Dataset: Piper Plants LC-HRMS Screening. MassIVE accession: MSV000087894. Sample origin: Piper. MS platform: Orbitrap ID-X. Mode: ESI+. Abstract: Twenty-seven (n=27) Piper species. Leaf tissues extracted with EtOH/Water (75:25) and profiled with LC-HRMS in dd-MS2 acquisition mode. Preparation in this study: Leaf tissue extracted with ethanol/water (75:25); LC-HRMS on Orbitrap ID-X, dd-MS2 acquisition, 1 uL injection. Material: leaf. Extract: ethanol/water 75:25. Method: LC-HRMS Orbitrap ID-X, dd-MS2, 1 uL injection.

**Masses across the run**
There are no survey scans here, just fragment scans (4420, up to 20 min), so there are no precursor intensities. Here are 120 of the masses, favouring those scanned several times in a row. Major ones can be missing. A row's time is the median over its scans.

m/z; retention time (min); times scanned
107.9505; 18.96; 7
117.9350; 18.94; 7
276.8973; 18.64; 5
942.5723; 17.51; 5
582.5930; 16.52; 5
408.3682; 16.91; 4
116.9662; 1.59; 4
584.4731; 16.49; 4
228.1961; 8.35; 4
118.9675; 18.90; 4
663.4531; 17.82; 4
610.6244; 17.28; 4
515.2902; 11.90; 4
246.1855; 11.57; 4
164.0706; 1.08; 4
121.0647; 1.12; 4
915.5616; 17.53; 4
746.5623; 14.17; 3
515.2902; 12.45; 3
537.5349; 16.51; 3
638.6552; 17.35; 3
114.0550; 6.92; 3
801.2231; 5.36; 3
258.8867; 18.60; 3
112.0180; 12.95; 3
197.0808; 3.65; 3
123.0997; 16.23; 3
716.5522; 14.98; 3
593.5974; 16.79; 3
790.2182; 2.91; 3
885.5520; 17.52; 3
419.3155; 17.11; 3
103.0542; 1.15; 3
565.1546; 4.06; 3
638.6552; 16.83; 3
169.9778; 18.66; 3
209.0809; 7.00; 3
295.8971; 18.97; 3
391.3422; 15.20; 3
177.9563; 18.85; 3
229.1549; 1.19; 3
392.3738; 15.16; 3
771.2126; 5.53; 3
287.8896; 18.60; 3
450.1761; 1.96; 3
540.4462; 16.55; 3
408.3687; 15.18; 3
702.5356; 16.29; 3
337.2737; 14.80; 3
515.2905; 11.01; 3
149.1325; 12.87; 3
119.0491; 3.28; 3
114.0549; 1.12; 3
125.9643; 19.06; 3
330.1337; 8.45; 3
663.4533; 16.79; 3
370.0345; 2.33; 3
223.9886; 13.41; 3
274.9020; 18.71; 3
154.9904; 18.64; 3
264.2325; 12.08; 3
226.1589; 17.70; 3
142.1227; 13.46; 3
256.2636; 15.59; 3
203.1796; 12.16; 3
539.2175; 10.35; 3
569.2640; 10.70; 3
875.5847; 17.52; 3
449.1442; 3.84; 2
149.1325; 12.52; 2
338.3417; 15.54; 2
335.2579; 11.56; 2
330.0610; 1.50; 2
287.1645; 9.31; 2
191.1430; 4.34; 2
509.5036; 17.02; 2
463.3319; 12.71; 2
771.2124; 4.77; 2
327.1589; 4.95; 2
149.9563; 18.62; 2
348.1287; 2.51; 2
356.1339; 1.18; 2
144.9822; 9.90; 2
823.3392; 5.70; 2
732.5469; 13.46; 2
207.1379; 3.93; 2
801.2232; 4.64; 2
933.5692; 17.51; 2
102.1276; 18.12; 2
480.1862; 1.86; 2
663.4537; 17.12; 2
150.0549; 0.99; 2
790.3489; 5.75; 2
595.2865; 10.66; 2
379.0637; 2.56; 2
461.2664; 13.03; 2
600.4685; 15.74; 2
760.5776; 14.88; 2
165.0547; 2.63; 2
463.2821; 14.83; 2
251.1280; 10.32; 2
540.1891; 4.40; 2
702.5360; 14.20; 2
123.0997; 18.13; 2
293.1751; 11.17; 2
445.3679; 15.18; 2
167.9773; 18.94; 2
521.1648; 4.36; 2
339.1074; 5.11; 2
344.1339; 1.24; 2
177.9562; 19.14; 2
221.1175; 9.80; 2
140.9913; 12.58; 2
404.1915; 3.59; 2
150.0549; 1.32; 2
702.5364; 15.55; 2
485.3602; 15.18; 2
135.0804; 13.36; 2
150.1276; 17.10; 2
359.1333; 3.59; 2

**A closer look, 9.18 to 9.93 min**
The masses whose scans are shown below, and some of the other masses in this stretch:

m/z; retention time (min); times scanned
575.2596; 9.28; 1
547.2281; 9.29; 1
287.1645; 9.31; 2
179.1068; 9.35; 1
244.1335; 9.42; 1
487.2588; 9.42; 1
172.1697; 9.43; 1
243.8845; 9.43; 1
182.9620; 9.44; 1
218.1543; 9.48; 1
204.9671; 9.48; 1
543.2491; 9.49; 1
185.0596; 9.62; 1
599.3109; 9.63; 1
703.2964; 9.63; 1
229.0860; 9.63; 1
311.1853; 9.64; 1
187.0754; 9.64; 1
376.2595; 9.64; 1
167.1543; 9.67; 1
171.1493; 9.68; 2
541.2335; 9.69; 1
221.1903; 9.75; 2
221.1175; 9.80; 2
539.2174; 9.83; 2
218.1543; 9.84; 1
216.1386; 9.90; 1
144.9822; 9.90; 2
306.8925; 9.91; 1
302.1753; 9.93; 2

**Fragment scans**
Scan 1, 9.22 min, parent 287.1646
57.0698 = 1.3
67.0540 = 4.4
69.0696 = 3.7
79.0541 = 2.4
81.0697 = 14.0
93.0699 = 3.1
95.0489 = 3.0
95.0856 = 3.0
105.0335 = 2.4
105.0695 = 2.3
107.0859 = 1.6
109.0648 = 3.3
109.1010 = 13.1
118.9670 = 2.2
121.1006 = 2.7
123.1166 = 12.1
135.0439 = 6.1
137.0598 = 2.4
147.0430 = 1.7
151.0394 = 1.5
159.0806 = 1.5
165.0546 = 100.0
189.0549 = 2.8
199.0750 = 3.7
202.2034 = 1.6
The ion is C18H23O3+. Estimated probability 0.93.
Peak formulas, by exact mass:
- 67.0540 C5H7+
- 81.0697 C6H9+
- 109.1010 C8H13+ (C10H10O3 lost)
- 123.1166 C9H15+ (C9H8O3 lost)
- 135.0439 C8H7O2+ (C10H16O lost)
- 165.0546 C9H9O3+ (C9H14 lost)

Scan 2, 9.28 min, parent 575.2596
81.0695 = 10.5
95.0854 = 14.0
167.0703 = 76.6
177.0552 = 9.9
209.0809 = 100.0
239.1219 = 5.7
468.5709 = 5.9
By mass alone: 167.0703 C9H11O3+, 95.0854 C7H11+, 81.0695 C6H9+. No confident formula. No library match.

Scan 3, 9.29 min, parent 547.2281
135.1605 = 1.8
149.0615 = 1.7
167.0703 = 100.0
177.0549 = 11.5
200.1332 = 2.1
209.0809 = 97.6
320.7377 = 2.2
By mass alone: 167.0703 C9H11O3+. Tentative formulas, best first: C27H35N2O10+ 0.18. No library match.

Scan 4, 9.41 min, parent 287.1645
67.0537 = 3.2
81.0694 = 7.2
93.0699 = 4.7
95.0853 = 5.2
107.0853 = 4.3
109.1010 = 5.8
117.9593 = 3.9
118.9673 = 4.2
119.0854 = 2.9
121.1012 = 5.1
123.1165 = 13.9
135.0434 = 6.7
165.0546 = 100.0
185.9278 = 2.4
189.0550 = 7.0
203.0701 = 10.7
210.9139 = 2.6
The ion is C18H23O3+. Estimated probability 0.93.
Peak formulas, by exact mass:
- 81.0694 C6H9+
- 93.0699 C7H9+ (C11H14O3 lost)
- 95.0853 C7H11+ (C11H12O3 lost)
- 107.0853 C8H11+ (C10H12O3 lost)
- 109.1010 C8H13+ (C10H10O3 lost)
- 121.1012 C9H13+ (C9H10O3 lost)
- 123.1165 C9H15+ (C9H8O3 lost)
- 135.0434 C8H7O2+ (C10H16O lost)
- 165.0546 C9H9O3+ (C9H14 lost)
- 189.0550 C11H9O3+ (C7H14 lost)
- 203.0701 C12H11O3+ (C6H12 lost)

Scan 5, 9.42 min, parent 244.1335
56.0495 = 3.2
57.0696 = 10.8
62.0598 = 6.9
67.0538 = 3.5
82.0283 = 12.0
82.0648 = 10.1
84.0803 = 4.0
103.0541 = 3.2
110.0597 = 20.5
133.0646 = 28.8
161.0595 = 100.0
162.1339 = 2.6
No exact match. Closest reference: Piperlotine A, COc1ccc(C=CC(=O)N2CCCC2)cc1 ([M+H]+ 232.1332), shifted by +12.0000 (+C). That gives C15H17NO2 ([M+H]+). The formula is firmer than the structure.
Peak formulas, by exact mass:
- 67.0538 C5H7+ (C10H11NO2 lost)
- 82.0648 C5H8N+ (C10H10O2 lost)
- 84.0803 C5H10N+ (C10H8O2 lost)
- 103.0541 C8H7+ (C7H11NO2 lost)
- 110.0597 C6H8NO+ (C9H10O lost)
- 133.0646 C9H9O+ (C6H9NO lost)
- 161.0595 C10H9O2+ (C5H9N lost)

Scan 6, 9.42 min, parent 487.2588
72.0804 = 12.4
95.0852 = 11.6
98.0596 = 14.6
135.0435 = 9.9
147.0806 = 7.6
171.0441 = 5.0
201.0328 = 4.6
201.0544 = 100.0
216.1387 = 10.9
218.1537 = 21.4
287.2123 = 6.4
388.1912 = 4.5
Tentative formulas, best first: C30H35N2O4+ 0.64; C22H39N4O6S+ 0.09. If right, neutral C30H34N2O4, [M+H]+. If C30H35N2O4+: peaks explained: 388.1912 C25H26NO3+, 287.2123 C18H27N2O+, 218.1537 C14H20NO+, 216.1387 C14H18NO+, 201.0544 C12H9O3+, 171.0441 C11H7O2+, 147.0806 C10H11O+, 135.0435 C8H7O2+, 98.0596 C5H8NO+, 95.0852 C7H11+, 72.0804 C4H10N+. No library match.

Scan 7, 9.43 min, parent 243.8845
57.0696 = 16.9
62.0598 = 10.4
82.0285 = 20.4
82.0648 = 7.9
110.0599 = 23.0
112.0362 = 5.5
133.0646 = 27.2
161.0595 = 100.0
No confident formula. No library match.

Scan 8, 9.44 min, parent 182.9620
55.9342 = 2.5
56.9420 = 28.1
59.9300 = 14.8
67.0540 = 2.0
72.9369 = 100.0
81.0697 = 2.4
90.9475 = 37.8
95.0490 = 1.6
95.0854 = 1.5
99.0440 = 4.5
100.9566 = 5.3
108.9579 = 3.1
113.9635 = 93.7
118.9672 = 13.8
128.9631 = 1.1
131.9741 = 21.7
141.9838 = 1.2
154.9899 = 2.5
Reads as inorganic or metal-containing ion. Estimated probability 0.80.

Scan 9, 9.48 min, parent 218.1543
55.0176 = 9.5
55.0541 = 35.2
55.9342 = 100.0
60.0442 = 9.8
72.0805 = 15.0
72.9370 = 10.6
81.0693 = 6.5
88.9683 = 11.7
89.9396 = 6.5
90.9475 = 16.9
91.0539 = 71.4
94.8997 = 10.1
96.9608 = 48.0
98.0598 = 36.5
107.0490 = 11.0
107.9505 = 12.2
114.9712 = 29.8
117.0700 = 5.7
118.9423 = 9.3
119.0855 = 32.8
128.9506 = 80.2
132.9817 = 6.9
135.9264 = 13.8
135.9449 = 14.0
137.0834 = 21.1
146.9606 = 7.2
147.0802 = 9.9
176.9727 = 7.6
By mass alone: 119.0855 C9H11+, 117.0700 C9H9+, 107.0490 C7H7O+, 98.0598 C5H8NO+, 91.0539 C7H7+, 81.0693 C6H9+, 72.0805 C4H10N+, 60.0442 C2H6NO+, 55.0541 C4H7+, 55.0176 C3H3O+. Often a marker: 91.0539 (benzyl or tropylium); isomers are possible. No confident formula. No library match.

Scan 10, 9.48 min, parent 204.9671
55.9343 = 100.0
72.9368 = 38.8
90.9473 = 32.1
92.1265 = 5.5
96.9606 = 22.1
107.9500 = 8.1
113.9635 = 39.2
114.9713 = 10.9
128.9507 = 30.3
Reads as inorganic or metal-containing ion. Estimated probability 0.80.

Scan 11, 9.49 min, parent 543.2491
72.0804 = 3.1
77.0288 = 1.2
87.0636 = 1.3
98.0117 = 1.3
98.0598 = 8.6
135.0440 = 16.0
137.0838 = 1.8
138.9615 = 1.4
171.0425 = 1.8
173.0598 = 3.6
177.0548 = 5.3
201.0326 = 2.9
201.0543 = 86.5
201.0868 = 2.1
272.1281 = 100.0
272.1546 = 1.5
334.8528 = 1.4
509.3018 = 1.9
The ion is C32H35N2O6+. Estimated probability 1.00. Likely class: Benzodioxoles.
Peak formulas, by exact mass:
- 98.0598 C5H8NO+
- 135.0440 C8H7O2+
- 177.0548 C10H9O3+
- 201.0543 C12H9O3+
- 272.1281 C16H18NO3+

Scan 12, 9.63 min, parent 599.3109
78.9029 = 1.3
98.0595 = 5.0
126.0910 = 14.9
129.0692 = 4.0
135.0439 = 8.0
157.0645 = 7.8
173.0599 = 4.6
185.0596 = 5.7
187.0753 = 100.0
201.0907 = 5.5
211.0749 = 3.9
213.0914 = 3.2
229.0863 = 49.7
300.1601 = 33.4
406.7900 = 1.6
By mass alone: 126.0910 C7H12NO+. Tentative formulas, best first: C36H43N2O6+ 0.14. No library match.

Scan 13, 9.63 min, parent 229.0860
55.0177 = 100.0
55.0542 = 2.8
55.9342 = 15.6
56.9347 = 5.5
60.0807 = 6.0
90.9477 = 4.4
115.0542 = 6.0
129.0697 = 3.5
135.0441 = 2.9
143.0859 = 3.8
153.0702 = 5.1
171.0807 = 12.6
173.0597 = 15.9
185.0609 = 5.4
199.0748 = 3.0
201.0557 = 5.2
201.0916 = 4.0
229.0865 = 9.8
The ion is C14H13O3+. Estimated probability 0.99.
Peak formulas, by exact mass:
- 55.0177 C3H3O+ (C11H10O2 lost)
- 115.0542 C9H7+ (C5H6O3 lost)
- 153.0702 C12H9+ (C2H4O3 lost)
- 171.0807 C12H11O+ (C2H2O2 lost)
- 173.0597 C11H9O2+ (C3H4O lost)
- 229.0865 C14H13O3+ precursor

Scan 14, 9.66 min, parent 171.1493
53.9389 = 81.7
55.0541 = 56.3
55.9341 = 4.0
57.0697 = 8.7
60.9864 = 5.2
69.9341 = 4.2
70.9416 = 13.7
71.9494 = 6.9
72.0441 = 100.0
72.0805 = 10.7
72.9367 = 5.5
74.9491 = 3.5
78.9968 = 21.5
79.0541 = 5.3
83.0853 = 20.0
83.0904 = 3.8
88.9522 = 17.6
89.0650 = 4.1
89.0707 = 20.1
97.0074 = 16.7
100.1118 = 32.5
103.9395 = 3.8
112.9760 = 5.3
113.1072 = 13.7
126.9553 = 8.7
Ion C9H19N2O+, likely [M+H]+ of C9H18N2O; structure open. Estimated probability 0.85.
Peak formulas, by exact mass:
- 55.0541 C4H7+ (C5H12N2O lost)
- 57.0697 C4H9+ (C5H10N2O lost)
- 72.0441 C3H6NO+ (C6H13N lost)
- 72.0805 C4H10N+ (C5H9NO lost)
- 79.0541 C6H7+
- 83.0853 C6H11+ (C3H8N2O lost)
- 89.0707 C3H9N2O+ (C6H10 lost)
- 100.1118 C6H14N+ (C3H5NO lost)
- 113.1072 C6H13N2+ (C3H6O lost)

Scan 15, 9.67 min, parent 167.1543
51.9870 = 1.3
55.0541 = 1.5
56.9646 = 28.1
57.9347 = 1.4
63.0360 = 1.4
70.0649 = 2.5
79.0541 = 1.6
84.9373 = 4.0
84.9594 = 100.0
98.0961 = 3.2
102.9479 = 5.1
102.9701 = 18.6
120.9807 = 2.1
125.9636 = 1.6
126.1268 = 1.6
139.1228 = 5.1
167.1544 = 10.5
Tentative composition C10H19N2+. This spectrum alone may not be enough to confirm it. Much of the strong signal is not assigned to this ion.

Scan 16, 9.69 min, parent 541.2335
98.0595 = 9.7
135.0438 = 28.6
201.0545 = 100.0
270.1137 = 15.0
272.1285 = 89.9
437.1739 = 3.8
Ion C32H33N2O6+, likely [M+H]+ of C32H32N2O6; structure open. Estimated probability 0.95. Likely class: Benzodioxoles.
Peak formulas, by exact mass:
- 98.0595 C5H8NO+
- 135.0438 C8H7O2+
- 201.0545 C12H9O3+
- 270.1137 C19H14N2+•
- 272.1285 C16H18NO3+

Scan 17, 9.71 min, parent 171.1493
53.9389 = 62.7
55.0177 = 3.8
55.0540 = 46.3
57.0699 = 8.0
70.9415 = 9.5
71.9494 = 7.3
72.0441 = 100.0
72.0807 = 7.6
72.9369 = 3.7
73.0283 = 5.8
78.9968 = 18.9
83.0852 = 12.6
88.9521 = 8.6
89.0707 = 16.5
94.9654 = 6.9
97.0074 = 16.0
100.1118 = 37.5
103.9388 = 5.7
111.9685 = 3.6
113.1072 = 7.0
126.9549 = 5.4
Ion C9H19N2O+, likely [M+H]+ of C9H18N2O; structure open. Estimated probability 0.92.
Peak formulas, by exact mass:
- 55.0540 C4H7+ (C5H12N2O lost)
- 57.0699 C4H9+ (C5H10N2O lost)
- 72.0441 C3H6NO+ (C6H13N lost)
- 72.0807 C4H10N+ (C5H9NO lost)
- 83.0852 C6H11+ (C3H8N2O lost)
- 89.0707 C3H9N2O+ (C6H10 lost)
- 100.1118 C6H14N+ (C3H5NO lost)
- 113.1072 C6H13N2+ (C3H6O lost)
Candidates for C9H18N2O [M+H]+, with the chance of each:
- 3-Cyclohexyl-1,1-dimethylurea, CN(C)C(=O)NC1CCCCC1 (0.13)
- not listed (0.87)

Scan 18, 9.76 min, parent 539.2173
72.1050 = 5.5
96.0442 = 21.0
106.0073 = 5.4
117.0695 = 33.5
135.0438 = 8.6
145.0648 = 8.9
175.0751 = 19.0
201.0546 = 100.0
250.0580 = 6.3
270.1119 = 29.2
By mass alone: 117.0695 C9H9+, 96.0442 C5H6NO+. Tentative formulas, best first: C32H31N2O6+ 0.47. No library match.

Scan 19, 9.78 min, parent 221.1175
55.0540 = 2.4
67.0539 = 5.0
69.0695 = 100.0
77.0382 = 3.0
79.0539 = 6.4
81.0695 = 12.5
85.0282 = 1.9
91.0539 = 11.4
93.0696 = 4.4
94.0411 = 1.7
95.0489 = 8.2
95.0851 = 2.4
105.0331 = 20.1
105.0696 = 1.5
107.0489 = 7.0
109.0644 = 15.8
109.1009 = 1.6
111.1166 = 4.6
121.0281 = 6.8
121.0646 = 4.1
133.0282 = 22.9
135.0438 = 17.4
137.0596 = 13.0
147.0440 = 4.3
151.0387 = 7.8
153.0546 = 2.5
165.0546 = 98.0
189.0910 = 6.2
The ion is C13H17O3+. Estimated probability 1.00. Likely class: Benzene and substituted derivatives.
Peak formulas, by exact mass:
- 67.0539 C5H7+ (C8H10O3 lost)
- 69.0695 C5H9+ (C8H8O3 lost)
- 79.0539 C6H7+ (C7H10O3 lost)
- 81.0695 C6H9+ (C7H8O3 lost)
- 91.0539 C7H7+ (C6H10O3 lost)
- 93.0696 C7H9+ (C6H8O3 lost)
- 95.0489 C6H7O+ (C7H10O2 lost)
- 105.0331 C7H5O+ (C6H12O2 lost)
- 107.0489 C7H7O+ (C6H10O2 lost)
- 109.0644 C7H9O+ (C6H8O2 lost)
- 121.0281 C7H5O2+ (C6H12O lost)
- 121.0646 C8H9O+ (C5H8O2 lost)
- 133.0282 C8H5O2+ (C5H12O lost)
- 135.0438 C8H7O2+ (C5H10O lost)
- 137.0596 C8H9O2+ (C5H8O lost)
- 147.0440 C9H7O2+ (C4H10O lost)
- 151.0387 C8H7O3+ (C5H10 lost)
- 165.0546 C9H9O3+ (C4H8 lost)
- 189.0910 C12H13O2+ (CH4O lost)

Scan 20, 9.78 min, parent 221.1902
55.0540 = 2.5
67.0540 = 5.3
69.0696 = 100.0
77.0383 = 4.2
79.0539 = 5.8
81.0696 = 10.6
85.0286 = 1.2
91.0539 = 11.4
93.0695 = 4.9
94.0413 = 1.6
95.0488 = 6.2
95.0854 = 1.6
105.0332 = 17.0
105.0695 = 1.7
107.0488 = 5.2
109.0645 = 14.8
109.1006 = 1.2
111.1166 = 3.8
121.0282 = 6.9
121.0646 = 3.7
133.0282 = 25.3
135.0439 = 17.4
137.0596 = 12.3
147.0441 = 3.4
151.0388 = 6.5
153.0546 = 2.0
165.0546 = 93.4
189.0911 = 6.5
The ion is C15H25O+.

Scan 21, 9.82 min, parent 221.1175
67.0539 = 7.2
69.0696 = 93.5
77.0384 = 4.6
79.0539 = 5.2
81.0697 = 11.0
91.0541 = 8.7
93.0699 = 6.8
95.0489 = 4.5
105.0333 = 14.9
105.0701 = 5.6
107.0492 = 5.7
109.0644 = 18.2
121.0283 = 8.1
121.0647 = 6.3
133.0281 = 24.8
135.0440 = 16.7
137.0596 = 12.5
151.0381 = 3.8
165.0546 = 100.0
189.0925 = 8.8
Ion C13H17O3+, likely [M+H]+ of C13H16O3; structure open. Estimated probability 0.99. Likely class: Benzene and substituted derivatives.
Peak formulas, by exact mass:
- 67.0539 C5H7+ (C8H10O3 lost)
- 69.0696 C5H9+ (C8H8O3 lost)
- 77.0384 C6H5+ (C7H12O3 lost)
- 79.0539 C6H7+ (C7H10O3 lost)
- 81.0697 C6H9+ (C7H8O3 lost)
- 91.0541 C7H7+ (C6H10O3 lost)
- 93.0699 C7H9+ (C6H8O3 lost)
- 95.0489 C6H7O+ (C7H10O2 lost)
- 105.0333 C7H5O+ (C6H12O2 lost)
- 105.0701 C8H9+ (C5H8O3 lost)
- 107.0492 C7H7O+ (C6H10O2 lost)
- 109.0644 C7H9O+ (C6H8O2 lost)
- 121.0283 C7H5O2+ (C6H12O lost)
- 121.0647 C8H9O+ (C5H8O2 lost)
- 133.0281 C8H5O2+ (C5H12O lost)
- 135.0440 C8H7O2+ (C5H10O lost)
- 137.0596 C8H9O2+ (C5H8O lost)
- 165.0546 C9H9O3+ (C4H8 lost)
Candidates for C13H16O3 [M+H]+, with the chance of each:
- COC(=O)c1ccc(O)c(CC=C(C)C)c1 (0.48)
- not listed (0.52)

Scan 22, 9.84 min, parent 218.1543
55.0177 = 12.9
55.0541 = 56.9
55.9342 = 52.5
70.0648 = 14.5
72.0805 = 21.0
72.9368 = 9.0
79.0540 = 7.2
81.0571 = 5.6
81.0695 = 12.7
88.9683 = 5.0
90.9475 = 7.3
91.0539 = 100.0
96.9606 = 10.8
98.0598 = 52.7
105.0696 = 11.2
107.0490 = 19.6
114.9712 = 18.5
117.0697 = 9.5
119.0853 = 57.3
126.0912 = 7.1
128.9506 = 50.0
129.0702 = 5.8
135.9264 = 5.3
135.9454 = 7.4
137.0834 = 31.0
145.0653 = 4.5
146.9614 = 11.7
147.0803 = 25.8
A weak lead: FA 10:4 amide of pyrrolidine, C14H19NO, [M+H]+. Estimated probability 0.81.
Peak formulas, by exact mass:
- 55.0177 C3H3O+ (C11H17N lost)
- 55.0541 C4H7+ (C10H13NO lost)
- 70.0648 C4H8N+ (C10H12O lost)
- 72.0805 C4H10N+ (C10H10O lost)
- 79.0540 C6H7+ (C8H13NO lost)
- 81.0695 C6H9+ (C8H11NO lost)
- 91.0539 C7H7+ (C7H13NO lost)
- 98.0598 C5H8NO+ (C9H12 lost)
- 105.0696 C8H9+ (C6H11NO lost)
- 107.0490 C7H7O+ (C7H13N lost)
- 117.0697 C9H9+ (C5H11NO lost)
- 119.0853 C9H11+ (C5H9NO lost)
- 126.0912 C7H12NO+ (C7H8 lost)
- 129.0702 C10H9+ (C4H11NO lost)
- 137.0834 C8H11NO+•
- 145.0653 C10H9O+ (C4H11N lost)
- 147.0803 C10H11O+ (C4H9N lost)

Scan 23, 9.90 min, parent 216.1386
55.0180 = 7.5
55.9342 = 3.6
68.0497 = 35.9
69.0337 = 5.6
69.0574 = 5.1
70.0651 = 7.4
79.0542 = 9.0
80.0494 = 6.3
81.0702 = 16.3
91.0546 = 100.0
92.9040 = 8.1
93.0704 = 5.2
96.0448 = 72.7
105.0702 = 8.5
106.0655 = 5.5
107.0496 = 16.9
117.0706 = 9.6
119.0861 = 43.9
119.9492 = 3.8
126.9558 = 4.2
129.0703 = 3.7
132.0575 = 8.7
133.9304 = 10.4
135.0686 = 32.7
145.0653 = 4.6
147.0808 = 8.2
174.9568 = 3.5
Ion C14H18NO+, likely [M+H]+ of C14H17NO; structure open. Estimated probability 0.95.
Peak formulas, by exact mass:
- 55.0180 C3H3O+ (C11H15N lost)
- 68.0497 C4H6N+ (C10H12O lost)
- 69.0337 C4H5O+ (C10H13N lost)
- 70.0651 C4H8N+ (C10H10O lost)
- 79.0542 C6H7+ (C8H11NO lost)
- 80.0494 C5H6N+ (C9H12O lost)
- 81.0702 C6H9+ (C8H9NO lost)
- 91.0546 C7H7+ (C7H11NO lost)
- 93.0704 C7H9+ (C7H9NO lost)
- 96.0448 C5H6NO+ (C9H12 lost)
- 105.0702 C8H9+ (C6H9NO lost)
- 106.0655 C7H8N+ (C7H10O lost)
- 107.0496 C7H7O+ (C7H11N lost)
- 117.0706 C9H9+ (C5H9NO lost)
- 119.0861 C9H11+ (C5H7NO lost)
- 145.0653 C10H9O+ (C4H9N lost)
- 147.0808 C10H11O+ (C4H7N lost)
Candidates for C14H17NO [M+H]+, with the chance of each:
- CC=CC=CC=CC=CC(=O)N1C=CCC1 (in silico) (0.14)
- not listed (0.86)

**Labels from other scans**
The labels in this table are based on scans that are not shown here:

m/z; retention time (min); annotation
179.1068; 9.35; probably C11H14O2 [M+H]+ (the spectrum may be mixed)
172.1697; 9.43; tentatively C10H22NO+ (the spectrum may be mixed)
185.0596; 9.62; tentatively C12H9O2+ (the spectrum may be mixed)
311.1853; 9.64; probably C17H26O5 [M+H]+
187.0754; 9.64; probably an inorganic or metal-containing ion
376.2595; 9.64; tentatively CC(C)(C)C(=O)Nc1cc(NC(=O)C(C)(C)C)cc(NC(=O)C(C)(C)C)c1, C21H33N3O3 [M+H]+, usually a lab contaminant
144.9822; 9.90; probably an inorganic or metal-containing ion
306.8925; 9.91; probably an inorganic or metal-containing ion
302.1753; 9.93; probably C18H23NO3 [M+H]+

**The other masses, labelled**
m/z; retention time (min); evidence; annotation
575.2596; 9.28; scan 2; unassigned
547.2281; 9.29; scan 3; unassigned
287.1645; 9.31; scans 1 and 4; C18H23O3+
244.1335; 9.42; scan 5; probably C15H17NO2 [M+H]+
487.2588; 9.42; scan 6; unassigned
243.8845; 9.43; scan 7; unassigned
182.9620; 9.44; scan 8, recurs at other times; probably an inorganic or metal-containing ion (perhaps background, or a peak's tail)
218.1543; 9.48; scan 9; unassigned
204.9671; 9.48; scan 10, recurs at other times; probably an inorganic or metal-containing ion (perhaps background, or a peak's tail)
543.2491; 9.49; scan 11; C32H35N2O6+
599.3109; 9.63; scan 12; unassigned
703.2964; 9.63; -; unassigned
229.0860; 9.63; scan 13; C14H13O3+
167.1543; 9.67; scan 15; tentatively C10H19N2+ (the spectrum may be mixed)
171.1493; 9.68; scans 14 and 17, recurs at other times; probably C9H18N2O [M+H]+ (perhaps background, or a peak's tail)
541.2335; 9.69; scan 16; probably C32H32N2O6 [M+H]+
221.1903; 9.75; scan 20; probably C15H25O+
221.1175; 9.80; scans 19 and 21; probably C13H16O3 [M+H]+
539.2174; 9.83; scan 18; unassigned
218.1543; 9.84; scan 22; tentatively FA 10:4 amide of pyrrolidine, C14H19NO [M+H]+
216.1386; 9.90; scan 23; probably C14H17NO [M+H]+